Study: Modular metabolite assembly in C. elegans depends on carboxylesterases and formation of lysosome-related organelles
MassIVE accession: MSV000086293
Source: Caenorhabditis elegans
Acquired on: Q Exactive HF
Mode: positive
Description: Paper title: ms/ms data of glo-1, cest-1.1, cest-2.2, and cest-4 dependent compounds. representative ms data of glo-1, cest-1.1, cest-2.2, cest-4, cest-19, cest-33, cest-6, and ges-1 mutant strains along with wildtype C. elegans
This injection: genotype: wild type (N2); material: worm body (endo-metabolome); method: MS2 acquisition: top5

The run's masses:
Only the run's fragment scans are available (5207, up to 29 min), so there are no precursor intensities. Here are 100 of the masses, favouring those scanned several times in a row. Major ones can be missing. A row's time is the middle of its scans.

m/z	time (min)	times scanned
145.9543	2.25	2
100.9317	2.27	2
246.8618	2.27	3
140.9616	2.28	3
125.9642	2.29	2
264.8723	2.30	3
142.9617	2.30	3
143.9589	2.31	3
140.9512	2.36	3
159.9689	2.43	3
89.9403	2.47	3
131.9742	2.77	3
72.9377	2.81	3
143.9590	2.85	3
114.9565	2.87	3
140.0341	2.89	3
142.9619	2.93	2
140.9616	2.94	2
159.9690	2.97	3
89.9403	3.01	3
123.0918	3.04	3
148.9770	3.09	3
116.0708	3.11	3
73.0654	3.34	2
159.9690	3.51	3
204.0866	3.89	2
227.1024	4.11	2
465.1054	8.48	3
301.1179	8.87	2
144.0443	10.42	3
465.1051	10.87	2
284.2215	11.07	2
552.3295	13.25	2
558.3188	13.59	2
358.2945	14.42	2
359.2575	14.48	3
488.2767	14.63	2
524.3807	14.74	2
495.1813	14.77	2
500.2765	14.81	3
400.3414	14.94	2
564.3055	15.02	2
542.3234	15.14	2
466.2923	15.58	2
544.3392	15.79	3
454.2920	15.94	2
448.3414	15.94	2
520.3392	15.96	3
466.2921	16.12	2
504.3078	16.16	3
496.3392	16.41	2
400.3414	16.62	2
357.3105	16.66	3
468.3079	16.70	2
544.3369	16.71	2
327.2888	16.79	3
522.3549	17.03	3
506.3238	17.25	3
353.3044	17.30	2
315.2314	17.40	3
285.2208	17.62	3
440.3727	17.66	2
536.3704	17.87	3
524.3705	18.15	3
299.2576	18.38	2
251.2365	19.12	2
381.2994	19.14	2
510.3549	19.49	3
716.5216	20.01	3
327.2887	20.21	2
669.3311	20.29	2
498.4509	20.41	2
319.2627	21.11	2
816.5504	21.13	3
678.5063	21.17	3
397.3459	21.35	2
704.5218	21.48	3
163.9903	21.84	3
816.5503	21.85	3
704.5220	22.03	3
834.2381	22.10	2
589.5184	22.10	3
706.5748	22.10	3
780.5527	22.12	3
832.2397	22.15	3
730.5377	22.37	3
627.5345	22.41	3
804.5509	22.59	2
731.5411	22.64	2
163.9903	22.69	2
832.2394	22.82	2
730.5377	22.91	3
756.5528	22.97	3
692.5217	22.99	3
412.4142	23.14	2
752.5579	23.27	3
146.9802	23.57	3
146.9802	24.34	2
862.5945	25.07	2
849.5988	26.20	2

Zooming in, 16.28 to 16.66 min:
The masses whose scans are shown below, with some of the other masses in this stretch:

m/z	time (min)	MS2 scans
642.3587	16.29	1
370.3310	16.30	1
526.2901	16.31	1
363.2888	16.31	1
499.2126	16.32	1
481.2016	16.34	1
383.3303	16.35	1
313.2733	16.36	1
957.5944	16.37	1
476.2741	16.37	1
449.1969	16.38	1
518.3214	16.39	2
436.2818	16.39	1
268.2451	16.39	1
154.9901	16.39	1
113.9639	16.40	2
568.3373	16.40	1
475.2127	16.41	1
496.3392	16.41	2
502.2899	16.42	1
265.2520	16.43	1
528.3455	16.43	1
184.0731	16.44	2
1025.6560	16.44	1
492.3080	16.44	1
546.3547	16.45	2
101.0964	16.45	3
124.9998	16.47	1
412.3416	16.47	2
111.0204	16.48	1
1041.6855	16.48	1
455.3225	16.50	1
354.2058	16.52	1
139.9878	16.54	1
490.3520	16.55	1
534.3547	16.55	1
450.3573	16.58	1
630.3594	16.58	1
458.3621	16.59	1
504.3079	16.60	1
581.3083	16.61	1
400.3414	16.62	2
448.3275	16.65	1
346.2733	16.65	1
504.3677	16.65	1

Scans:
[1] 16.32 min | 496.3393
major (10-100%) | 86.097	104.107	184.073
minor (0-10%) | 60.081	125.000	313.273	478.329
lysophosphatidylcholine; LPC 16:0; C24H50NO7P; [M+H]+. The spectrum gives chain length, not branching or attachment site.
Fragment ions:
  86.097 C5H12N+
  104.107 C5H14NO+
  184.073 C5H15NO4P+

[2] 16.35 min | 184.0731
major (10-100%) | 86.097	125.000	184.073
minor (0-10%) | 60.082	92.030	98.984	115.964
Ion formula C5H15NO4P+; adduct and structure open. Possibly formed in the source. Confidence 1.00.
Fragment ions:
  60.082 C3H10N+
  86.097 C5H12N+ (loss of H3PO4)
  125.000 C2H6O4P+ (loss of C3H9N)
  184.073 precursor

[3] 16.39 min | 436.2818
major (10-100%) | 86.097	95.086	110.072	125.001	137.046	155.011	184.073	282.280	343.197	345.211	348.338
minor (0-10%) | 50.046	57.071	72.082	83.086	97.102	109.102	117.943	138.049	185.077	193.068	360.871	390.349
A weak lead: LPC 13:0, C21H44NO7P, [M+H-H2O]+. Confidence 0.65.
Fragment ions:
  57.071 C4H9+
  72.082 C4H10N+
  83.086 C6H11+
  86.097 C5H12N+
  95.086 C7H11+
  97.102 C7H13+
  109.102 C8H13+
  125.001 C2H6O4P+
  155.011 C3H8O5P+
  184.073 C5H15NO4P+
  282.280 C18H36NO+

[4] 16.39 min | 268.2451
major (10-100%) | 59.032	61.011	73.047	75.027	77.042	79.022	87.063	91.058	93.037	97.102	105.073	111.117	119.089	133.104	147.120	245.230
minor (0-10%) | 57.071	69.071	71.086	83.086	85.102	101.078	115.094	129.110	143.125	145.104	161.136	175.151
Fragments with one fitting formula: 57.071 C4H9+. No confident formula. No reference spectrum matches.

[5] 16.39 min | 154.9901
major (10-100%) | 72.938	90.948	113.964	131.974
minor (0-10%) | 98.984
Reads as inorganic or metal-containing ion. Confidence 0.80.

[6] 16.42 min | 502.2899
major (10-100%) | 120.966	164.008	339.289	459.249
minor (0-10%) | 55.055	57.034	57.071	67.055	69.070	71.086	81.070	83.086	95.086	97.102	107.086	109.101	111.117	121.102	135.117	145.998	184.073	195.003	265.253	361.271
C23H46NNaO7P+; most likely C23H46NO7P as [M+Na]+. No structure assigned. Confidence 1.00. Class: Glycerophospholipids.
Fragment ions:
  67.055 C5H7+
  69.070 C5H9+
  81.070 C6H9+
  83.086 C6H11+
  95.086 C7H11+
  97.102 C7H13+
  109.101 C8H13+
  145.998 C2H6NNaO3P+
  164.008 C2H8NNaO4P+
  195.003 C3H9NaO6P+
  339.289 C19H40NaO3+
  361.271 C21H38NaO3+
  459.249 C21H41NaO7P+ (loss of C2H5N)

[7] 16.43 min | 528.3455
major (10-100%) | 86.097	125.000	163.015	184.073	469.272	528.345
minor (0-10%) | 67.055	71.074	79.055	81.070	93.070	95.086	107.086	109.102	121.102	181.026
Ion formula probably C28H51NO6P+. Confidence 0.85. Class: Glycerophospholipids.
Fragment ions:
  81.070 C6H9+
  86.097 C5H12N+
  93.070 C7H9+
  95.086 C7H11+
  107.086 C8H11+
  125.000 C2H6O4P+
  163.015 C5H8O4P+
  181.026 C5H10O5P+
  184.073 C5H15NO4P+
  469.272 C25H42O6P+ (loss of C3H9N)
  528.345 precursor

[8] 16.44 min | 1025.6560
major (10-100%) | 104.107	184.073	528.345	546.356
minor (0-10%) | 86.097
Fragments with one fitting formula: 104.107 C5H14NO+, 86.097 C5H12N+. Possible markers: 104.107 (choline). No confident formula. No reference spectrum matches.

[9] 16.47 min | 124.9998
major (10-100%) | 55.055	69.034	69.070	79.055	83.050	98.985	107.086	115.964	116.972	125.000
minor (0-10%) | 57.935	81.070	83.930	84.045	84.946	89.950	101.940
No confident formula. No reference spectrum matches.

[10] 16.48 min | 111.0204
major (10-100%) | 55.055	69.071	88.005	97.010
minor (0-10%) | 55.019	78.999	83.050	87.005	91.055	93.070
No confident formula. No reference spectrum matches.

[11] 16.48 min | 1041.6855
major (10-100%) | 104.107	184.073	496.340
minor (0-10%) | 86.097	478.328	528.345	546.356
Fragments with one fitting formula: 104.107 C5H14NO+, 86.097 C5H12N+. Possible markers: 104.107 (choline). No confident formula. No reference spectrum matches.

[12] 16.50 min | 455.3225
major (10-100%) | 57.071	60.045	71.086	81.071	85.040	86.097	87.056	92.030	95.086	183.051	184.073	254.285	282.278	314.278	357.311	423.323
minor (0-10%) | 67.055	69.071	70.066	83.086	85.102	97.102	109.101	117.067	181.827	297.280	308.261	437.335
Fragments with one fitting formula: 109.101 C8H13+, 97.102 C7H13+, 95.086 C7H11+, 87.056 C3H7N2O+, 86.097 C5H12N+, 85.102 C6H13+, 85.040 C3H5N2O+, 83.086 C6H11+, 81.071 C6H9+, 71.086 C5H11+, 70.066 C4H8N+, 69.071 C5H9+, 67.055 C5H7+. No confident formula. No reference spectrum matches.

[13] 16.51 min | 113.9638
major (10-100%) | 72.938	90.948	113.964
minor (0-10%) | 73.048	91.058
Probably not a sample metabolite as such: iron adduct ion, FeC2H4NO+. Confidence 0.97.

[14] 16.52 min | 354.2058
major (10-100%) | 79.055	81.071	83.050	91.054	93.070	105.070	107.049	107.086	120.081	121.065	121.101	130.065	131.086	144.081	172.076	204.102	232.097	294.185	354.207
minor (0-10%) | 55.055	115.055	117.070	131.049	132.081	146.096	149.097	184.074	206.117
Ion formula C22H28NO3+; adduct and structure open. Confidence 0.96.
Fragment ions:
  55.055 C4H7+
  79.055 C6H7+
  81.071 C6H9+
  83.050 C5H7O+
  91.054 C7H7+
  93.070 C7H9+
  105.070 C8H9+
  107.049 C7H7O+
  107.086 C8H11+
  115.055 C9H7+
  117.070 C9H9+
  120.081 C8H10N+
  121.065 C8H9O+
  121.101 C9H13+
  130.065 C9H8N+
  131.049 C9H7O+
  131.086 C10H11+
  132.081 C9H10N+
  144.081 C10H10N+
  146.096 C10H12N+
  149.097 C10H13O+
  172.076 C11H10NO+
  204.102 C12H14NO2+
  232.097 C13H14NO3+
  294.185 C20H24NO+ (loss of C2H4O2)
  354.207 precursor

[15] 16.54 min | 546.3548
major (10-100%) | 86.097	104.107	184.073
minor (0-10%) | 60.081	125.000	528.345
Lipid: LPC 20:3 (C28H52NO7P, [M+H]+).
Fragment ions:
  86.097 C5H12N+
  104.107 C5H14NO+
  184.073 C5H15NO4P+

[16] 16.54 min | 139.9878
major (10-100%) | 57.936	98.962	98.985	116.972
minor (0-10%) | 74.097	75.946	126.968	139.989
Reads as inorganic or metal-containing ion. Confidence 0.80.

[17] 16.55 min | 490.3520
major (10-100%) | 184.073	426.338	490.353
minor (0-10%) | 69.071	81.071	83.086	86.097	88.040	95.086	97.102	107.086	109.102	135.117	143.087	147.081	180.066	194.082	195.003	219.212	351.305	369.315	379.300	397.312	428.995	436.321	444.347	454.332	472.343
Losses from the precursor: H2O to 472.343, 2 H2O to 454.332, CH2O2 + H2O to 426.338. Fragments with one fitting formula: 143.087 C11H11+, 135.117 C10H15+, 109.102 C8H13+, 107.086 C8H11+, 97.102 C7H13+, 95.086 C7H11+, 88.040 C3H6NO2+, 86.097 C5H12N+, 83.086 C6H11+, 81.071 C6H9+. No confident formula. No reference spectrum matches.

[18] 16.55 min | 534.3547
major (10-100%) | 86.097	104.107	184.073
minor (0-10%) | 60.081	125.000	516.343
[M+H]+ of LPC 19:2, C27H52NO7P (rule-based lipid annotation).
Fragment ions:
  86.097 C5H12N+
  104.107 C5H14NO+
  184.073 C5H15NO4P+

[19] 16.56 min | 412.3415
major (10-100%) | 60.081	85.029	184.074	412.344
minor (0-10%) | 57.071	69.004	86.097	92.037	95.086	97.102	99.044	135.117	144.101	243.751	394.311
Ion formula C24H46NO4+; adduct and structure open. Confidence 1.00. Class: Fatty Acyls.
Fragment ions:
  57.071 C4H9+
  60.081 C3H10N+
  85.029 C4H5O2+
  86.097 C5H12N+
  412.344 precursor

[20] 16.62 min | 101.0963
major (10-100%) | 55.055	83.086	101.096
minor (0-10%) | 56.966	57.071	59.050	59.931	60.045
C6H13O+; most likely C6H12O as [M+H]+. No structure assigned. Confidence 0.89.
Fragment ions:
  55.055 C4H7+ (loss of C2H6O)
  59.050 C3H7O+ (loss of C3H6)
  83.086 C6H11+ (loss of H2O)
  101.096 precursor
Ranked candidates for C6H12O [M+H]+:
  Ethyl isopropyl ketone, CCC(=O)C(C)C: 0.12
  Methyl isobutyl ketone, CC(=O)CC(C)C: 0.03
  not listed: 0.85

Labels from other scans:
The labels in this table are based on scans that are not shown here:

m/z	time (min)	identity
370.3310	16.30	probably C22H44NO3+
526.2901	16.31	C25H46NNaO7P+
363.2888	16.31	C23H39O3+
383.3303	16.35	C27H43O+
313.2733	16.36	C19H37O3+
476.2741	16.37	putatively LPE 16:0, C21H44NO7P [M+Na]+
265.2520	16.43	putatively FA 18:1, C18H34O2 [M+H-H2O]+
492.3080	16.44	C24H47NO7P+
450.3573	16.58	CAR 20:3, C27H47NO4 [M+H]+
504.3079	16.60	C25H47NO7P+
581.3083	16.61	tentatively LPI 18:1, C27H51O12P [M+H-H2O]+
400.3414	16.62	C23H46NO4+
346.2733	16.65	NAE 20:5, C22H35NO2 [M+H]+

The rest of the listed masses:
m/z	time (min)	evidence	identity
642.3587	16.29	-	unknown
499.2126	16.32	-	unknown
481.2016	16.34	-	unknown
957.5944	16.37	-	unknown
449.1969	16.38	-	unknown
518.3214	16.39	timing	probably [M+Na]+ of the molecule that gives 496.3392 (LPC 16:0)
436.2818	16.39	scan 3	tentatively LPC 13:0, C21H44NO7P [M+H-H2O]+, often an added standard
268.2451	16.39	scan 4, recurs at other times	unknown (perhaps background, or a peak's tail)
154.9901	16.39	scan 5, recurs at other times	probably an inorganic or metal-containing ion (perhaps background, or a peak's tail)
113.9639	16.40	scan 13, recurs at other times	probably an iron adduct ion (perhaps background, or a peak's tail)
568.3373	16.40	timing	probably [M+Na]+ of the molecule that gives 546.3547 (LPC 20:3)
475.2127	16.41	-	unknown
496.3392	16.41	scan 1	LPC 16:0, C24H50NO7P [M+H]+
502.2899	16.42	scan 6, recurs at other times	probably C23H46NO7P [M+Na]+ (perhaps background, or a peak's tail)
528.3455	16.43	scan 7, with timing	probably [M+H-H2O]+ of the molecule that gives 546.3547 (LPC 20:3)
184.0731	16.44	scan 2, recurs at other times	C5H15NO4P+ (perhaps background, or a peak's tail)
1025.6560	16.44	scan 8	unknown
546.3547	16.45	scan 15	LPC 20:3, C28H52NO7P [M+H]+
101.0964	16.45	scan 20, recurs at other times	probably C6H12O [M+H]+ (perhaps background, or a peak's tail)
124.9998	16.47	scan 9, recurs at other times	unknown (perhaps background, or a peak's tail)
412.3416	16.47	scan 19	C24H46NO4+
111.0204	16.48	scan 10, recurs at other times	unknown (perhaps background, or a peak's tail)
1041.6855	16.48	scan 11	unknown
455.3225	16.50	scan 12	unknown
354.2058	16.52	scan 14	C22H28NO3+
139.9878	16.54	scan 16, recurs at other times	probably an inorganic or metal-containing ion (perhaps background, or a peak's tail)
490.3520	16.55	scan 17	unknown
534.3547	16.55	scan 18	LPC 19:2, C27H52NO7P [M+H]+
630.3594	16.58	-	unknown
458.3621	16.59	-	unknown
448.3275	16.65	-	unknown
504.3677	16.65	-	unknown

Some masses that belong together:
- At 16.41 min, 2 masses probably come from one molecule, LPC 16:0 (C24H50NO7P): 496.3392 [M+H]+ and 518.3214 [M+Na]+.
- At 16.45 min, 3 masses probably come from one molecule, LPC 20:3 (C28H52NO7P): 546.3547 [M+H]+, 568.3373 [M+Na]+ and 528.3455 [M+H-H2O]+.